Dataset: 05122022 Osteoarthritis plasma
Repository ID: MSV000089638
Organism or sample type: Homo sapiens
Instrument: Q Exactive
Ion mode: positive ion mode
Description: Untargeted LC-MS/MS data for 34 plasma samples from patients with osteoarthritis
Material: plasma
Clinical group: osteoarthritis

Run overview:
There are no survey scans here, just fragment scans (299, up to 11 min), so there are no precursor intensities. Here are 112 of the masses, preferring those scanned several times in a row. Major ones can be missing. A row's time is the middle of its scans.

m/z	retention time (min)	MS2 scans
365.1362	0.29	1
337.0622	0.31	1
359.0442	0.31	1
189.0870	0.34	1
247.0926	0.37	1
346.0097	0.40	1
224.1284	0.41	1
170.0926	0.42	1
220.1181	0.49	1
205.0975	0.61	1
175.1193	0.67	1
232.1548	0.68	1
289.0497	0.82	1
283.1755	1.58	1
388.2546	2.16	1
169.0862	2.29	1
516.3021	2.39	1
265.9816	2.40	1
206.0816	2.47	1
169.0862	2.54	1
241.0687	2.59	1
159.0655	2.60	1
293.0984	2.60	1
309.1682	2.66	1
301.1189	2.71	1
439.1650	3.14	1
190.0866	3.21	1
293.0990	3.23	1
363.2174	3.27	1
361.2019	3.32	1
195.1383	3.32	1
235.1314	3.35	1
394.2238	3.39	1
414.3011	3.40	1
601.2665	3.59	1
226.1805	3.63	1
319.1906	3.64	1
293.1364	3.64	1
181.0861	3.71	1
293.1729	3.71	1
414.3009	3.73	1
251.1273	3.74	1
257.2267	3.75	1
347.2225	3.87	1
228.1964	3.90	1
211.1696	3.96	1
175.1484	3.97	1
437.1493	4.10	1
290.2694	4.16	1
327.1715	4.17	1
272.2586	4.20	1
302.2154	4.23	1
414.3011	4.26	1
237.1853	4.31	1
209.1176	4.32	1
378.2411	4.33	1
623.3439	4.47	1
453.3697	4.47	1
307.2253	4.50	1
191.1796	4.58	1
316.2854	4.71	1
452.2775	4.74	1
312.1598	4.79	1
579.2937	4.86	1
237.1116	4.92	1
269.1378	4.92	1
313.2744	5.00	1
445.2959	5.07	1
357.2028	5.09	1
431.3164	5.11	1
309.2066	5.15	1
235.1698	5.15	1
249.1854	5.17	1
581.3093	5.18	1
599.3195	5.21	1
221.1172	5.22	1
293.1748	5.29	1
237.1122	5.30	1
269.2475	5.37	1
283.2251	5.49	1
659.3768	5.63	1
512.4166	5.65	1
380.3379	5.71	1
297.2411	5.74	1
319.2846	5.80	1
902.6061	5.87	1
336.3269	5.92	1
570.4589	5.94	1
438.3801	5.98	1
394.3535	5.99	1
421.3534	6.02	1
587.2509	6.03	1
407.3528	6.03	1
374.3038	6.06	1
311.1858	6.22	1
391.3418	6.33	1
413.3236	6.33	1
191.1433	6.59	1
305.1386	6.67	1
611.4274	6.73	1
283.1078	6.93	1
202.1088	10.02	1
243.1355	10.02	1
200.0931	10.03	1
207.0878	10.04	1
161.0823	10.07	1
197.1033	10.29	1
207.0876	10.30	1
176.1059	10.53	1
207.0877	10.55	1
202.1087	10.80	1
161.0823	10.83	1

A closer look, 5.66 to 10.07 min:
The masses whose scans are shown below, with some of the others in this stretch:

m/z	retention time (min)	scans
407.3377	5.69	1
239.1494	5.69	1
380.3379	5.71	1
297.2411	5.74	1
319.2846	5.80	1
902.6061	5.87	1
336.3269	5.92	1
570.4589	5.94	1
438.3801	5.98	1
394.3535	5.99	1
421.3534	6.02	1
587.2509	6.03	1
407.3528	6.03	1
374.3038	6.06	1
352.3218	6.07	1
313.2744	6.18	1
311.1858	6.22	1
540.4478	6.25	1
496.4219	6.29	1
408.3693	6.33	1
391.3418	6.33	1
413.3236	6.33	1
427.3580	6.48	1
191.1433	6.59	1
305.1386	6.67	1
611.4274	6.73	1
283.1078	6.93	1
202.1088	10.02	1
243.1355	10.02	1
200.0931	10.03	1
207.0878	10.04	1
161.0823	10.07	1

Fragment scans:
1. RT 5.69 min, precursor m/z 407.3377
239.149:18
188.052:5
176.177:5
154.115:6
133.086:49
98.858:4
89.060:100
[M+H]+ of C22H46O6; probably Laureth-5, CCCCCCCCCCCCOCCOCCOCCOCCOCCO or a near isomer.
Assigned peaks:
239.149 C10H23O6+

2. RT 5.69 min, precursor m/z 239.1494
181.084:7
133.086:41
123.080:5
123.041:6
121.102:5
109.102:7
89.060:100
Ion formula C10H23O6+; adduct and structure open. Possibly formed in the source.
Assigned peaks:
89.060 C4H9O2+
109.102 C8H13+
121.102 C9H13+
123.080 C8H11O+
133.086 C6H13O3+

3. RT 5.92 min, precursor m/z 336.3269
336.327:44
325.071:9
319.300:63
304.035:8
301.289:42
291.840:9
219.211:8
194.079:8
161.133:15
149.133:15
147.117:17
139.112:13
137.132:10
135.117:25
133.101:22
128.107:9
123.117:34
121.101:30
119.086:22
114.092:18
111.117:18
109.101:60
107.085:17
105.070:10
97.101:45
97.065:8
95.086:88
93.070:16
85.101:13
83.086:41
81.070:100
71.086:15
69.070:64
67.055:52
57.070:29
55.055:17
Tentatively the lipid FA 22:2 amide (C22H41NO, [M+H]+).
Assigned peaks:
55.055 C4H7+
57.070 C4H9+
67.055 C5H7+
69.070 C5H9+
71.086 C5H11+
81.070 C6H9+
83.086 C6H11+
85.101 C6H13+
93.070 C7H9+
95.086 C7H11+
97.065 C6H9O+
97.101 C7H13+
105.070 C8H9+
107.085 C8H11+
109.101 C8H13+
111.117 C8H15+
114.092 C6H12NO+
119.086 C9H11+
121.101 C9H13+
123.117 C9H15+
128.107 C7H14NO+
133.101 C10H13+
135.117 C10H15+
137.132 C10H17+
139.112 C9H15O+
147.117 C11H15+
149.133 C11H17+
161.133 C12H17+
219.211 C16H27+
301.289 C22H37+ (loss of H2O + NH3)
319.300 C22H39O+ (loss of NH3)
336.327 C22H42NO+ (precursor)

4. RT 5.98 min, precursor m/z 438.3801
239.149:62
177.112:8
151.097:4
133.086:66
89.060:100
Likely formula C23H48O6 ([M+NH4]+, ion C23H52NO6+). Class: Organooxygen compounds.
Assigned peaks:
151.097 C6H15O4+
239.149 C10H23O6+
Structure candidates for C23H48O6 [M+NH4]+, most likely first:
2-[2-[2-[2-(2-tridecoxyethoxy)ethoxy]ethoxy]ethoxy]ethanol, CCCCCCCCCCCCCOCCOCCOCCOCCOCCO 20%
CCCCCCCCCCCC(C)OCCOCCOCCOCCOCCO (in silico) 11%
other 69%

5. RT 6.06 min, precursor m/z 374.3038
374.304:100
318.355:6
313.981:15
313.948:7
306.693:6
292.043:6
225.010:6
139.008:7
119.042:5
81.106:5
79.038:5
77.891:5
Ion formula C22H41NNaO2+; adduct and structure open. Another ion of the same compound would help confirm this.

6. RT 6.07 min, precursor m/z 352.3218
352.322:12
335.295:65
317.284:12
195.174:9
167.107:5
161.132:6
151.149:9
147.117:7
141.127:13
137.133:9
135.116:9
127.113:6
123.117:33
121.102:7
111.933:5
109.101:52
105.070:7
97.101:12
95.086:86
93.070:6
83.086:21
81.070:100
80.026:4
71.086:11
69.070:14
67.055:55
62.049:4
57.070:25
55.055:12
Tentatively the lipid FA 22:3 (C22H38O2, [M+NH4]+).
Assigned peaks:
55.055 C4H7+
57.070 C4H9+
67.055 C5H7+
69.070 C5H9+
71.086 C5H11+
81.070 C6H9+
83.086 C6H11+
93.070 C7H9+
95.086 C7H11+
97.101 C7H13+
105.070 C8H9+
109.101 C8H13+
121.102 C9H13+
123.117 C9H15+
127.113 C8H15O+
135.116 C10H15+
137.133 C10H17+
141.127 C9H17O+
147.117 C11H15+
151.149 C11H19+
161.132 C12H17+
167.107 C10H15O2+
195.174 C13H23O+
317.284 C22H37O+ (loss of H2O + NH3)
335.295 C22H39O2+ (loss of NH3)
352.322 C22H42NO2+ (precursor)

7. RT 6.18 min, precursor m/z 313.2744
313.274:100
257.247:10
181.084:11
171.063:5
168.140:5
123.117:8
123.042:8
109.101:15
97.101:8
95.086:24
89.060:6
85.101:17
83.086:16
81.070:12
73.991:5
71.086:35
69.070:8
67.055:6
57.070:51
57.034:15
Probably MG 16:0, C19H38O4, as [M+H-H2O]+.
Assigned peaks:
57.034 C3H5O+
57.070 C4H9+
67.055 C5H7+
69.070 C5H9+
71.086 C5H11+
81.070 C6H9+
83.086 C6H11+
85.101 C6H13+
95.086 C7H11+
97.101 C7H13+
109.101 C8H13+
123.117 C9H15+
257.247 C16H33O2+ (loss of C3H4O)
313.274 C19H37O3+ (precursor)

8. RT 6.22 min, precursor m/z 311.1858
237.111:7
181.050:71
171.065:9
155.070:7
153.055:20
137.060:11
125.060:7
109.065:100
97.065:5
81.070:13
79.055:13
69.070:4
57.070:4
Likely formula C17H26O5 ([M+H]+, ion C17H27O5+).
Assigned peaks:
57.070 C4H9+
69.070 C5H9+
79.055 C6H7+
81.070 C6H9+
97.065 C6H9O+
109.065 C7H9O+
125.060 C7H9O2+
137.060 C8H9O2+
153.055 C8H9O3+
155.070 C8H11O3+
171.065 C8H11O4+
181.050 C9H9O4+
Structure candidates for C17H26O5 [M+H]+, most likely first:
CC(C)COC(=O)C1=C(C(=O)OCC(C)C)C2(C)CCC1O2 11%
dibutyl 3-oxatricyclo[3.2.1.02,4]octane-6,7-dicarboxylate, CCCCOC(=O)C1C2CC(C3OC23)C1C(=O)OCCCC 5%
other 84%

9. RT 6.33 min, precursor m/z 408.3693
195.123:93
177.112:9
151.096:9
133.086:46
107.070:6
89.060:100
[M+NH4]+ of C22H46O5; a weak lead is 2-[2-[2-(2-tetradecoxyethoxy)ethoxy]ethoxy]ethanol, CCCCCCCCCCCCCCOCCOCCOCCOCCO or something close to it.
Assigned peaks:
107.070 C4H11O3+
151.096 C6H15O4+
195.123 C8H19O5+

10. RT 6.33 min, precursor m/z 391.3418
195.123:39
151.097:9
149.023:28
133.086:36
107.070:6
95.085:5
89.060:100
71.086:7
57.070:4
Comes out with scan 9, and together they fit one molecule, C22H46O5, as [M+NH4]+ there and [M+H]+ here. [M+H]+ of C22H46O5; probably 2-[2-[2-(2-tetradecoxyethoxy)ethoxy]ethoxy]ethanol, CCCCCCCCCCCCCCOCCOCCOCCOCCO or a near isomer.
Assigned peaks:
57.070 C4H9+
71.086 C5H11+
95.085 C7H11+
107.070 C4H11O3+
151.097 C6H15O4+
195.123 C8H19O5+

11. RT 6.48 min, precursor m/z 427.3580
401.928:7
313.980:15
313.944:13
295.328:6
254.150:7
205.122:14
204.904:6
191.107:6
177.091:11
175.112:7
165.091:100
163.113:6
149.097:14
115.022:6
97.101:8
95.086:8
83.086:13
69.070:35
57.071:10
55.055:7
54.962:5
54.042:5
Likely formula C29H46O2 ([M+H]+, ion C29H47O2+).
Assigned peaks:
55.055 C4H7+
57.071 C4H9+
69.070 C5H9+
83.086 C6H11+
95.086 C7H11+
97.101 C7H13+
163.113 C11H15O+
165.091 C10H13O2+
175.112 C12H15O+
177.091 C11H13O2+
191.107 C12H15O2+
205.122 C13H17O2+
Structure candidates for C29H46O2 [M+H]+, most likely first:
CC(C)=CCCC(C)=CCCC(C)CCCC1(C)CCc2c(C)c(O)c(C)c(C)c2O1 49%
other 51%

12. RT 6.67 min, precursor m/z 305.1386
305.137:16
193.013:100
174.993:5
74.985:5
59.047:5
Likely formula C17H20O5 ([M+H]+, ion C17H21O5+).
Assigned peaks:
193.013 C9H5O5+
305.137 C17H21O5+ (precursor)

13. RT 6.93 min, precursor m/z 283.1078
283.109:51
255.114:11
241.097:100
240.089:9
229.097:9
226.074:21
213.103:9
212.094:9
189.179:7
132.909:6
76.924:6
Best ion formula, uncertain: C16H15N2O3+. This spectrum alone may not be enough to confirm it.
Assigned peaks:
213.103 C13H13N2O+ (loss of C3H2O2)
226.074 C13H10N2O2+•
229.097 C13H13N2O2+ (loss of C3H2O)
241.097 C14H13N2O2+ (loss of C2H2O)
255.114 C15H15N2O2+ (loss of CO)
283.109 C16H15N2O3+ (precursor)

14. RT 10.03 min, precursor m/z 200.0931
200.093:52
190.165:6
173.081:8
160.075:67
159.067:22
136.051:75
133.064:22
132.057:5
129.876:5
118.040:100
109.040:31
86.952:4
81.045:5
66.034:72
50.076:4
Likely formula C10H9N5 ([M+H]+, ion C10H10N5+).
Assigned peaks:
66.034 C4H4N+
81.045 C4H5N2+
118.040 C6H4N3+ (loss of C4H6N2)
132.057 C7H6N3+ (loss of C3H4N2)
133.064 C7H7N3+•
159.067 C8H7N4+ (loss of C2H3N)
160.075 C8H8N4+•
173.081 C9H9N4+ (loss of HCN)
200.093 C10H10N5+ (precursor)

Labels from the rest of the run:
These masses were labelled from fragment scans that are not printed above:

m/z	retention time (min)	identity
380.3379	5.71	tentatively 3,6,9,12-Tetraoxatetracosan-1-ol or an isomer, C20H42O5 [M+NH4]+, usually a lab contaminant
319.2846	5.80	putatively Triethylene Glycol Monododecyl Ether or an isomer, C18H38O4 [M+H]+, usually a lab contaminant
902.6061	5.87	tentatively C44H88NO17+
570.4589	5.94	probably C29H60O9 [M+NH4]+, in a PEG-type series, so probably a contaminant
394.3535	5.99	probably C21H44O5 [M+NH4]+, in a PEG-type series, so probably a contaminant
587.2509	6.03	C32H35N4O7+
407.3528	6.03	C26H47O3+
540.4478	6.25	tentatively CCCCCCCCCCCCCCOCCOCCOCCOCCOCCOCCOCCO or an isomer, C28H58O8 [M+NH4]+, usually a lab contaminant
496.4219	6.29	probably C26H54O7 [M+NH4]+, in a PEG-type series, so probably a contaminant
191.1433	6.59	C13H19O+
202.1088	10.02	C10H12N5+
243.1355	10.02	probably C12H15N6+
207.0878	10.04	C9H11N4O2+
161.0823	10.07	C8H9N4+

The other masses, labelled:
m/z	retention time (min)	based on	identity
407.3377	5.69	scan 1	likely Laureth-5 or an isomer, C22H46O6 [M+H]+, usually a lab contaminant
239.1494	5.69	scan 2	C10H23O6+
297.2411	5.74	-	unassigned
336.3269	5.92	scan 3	tentatively FA 22:2 amide, C22H41NO [M+H]+, usually a lab contaminant
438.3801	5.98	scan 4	probably C23H48O6 [M+NH4]+, in a PEG-type series, so probably a contaminant
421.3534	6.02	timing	probably [M+H]+ of the molecule that gives 438.3801 (C23H48O6), in a PEG-type series, so probably a contaminant
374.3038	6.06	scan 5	probably C22H41NNaO2+
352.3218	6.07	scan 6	tentatively FA 22:3, C22H38O2 [M+NH4]+
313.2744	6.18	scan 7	likely MG 16:0, C19H38O4 [M+H-H2O]+
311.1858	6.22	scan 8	probably C17H26O5 [M+H]+
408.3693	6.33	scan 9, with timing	probably [M+NH4]+ of the molecule that gives 391.3418 (C22H46O5), usually a lab contaminant
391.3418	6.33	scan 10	likely 2-[2-[2-(2-tetradecoxyethoxy)ethoxy]ethoxy]ethanol or an isomer, C22H46O5 [M+H]+, usually a lab contaminant
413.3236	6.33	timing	probably [M+Na]+ of the molecule that gives 391.3418 (C22H46O5), usually a lab contaminant
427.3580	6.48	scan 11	probably C29H46O2 [M+H]+
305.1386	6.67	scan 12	probably C17H20O5 [M+H]+
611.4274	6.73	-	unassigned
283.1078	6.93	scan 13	tentatively C16H15N2O3+
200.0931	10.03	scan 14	probably C10H9N5 [M+H]+

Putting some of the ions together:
- At 5.98 min, 2 masses probably come from one molecule, C23H48O6, in a PEG-type series, so probably a contaminant: 438.3801 [M+NH4]+ and 421.3534 [M+H]+.
- At 6.33 min, 3 masses probably come from one molecule, likely 2-[2-[2-(2-tetradecoxyethoxy)ethoxy]ethoxy]ethanol or an isomer (C22H46O5), usually a lab contaminant: 391.3418 [M+H]+, 413.3236 [M+Na]+ and 408.3693 [M+NH4]+.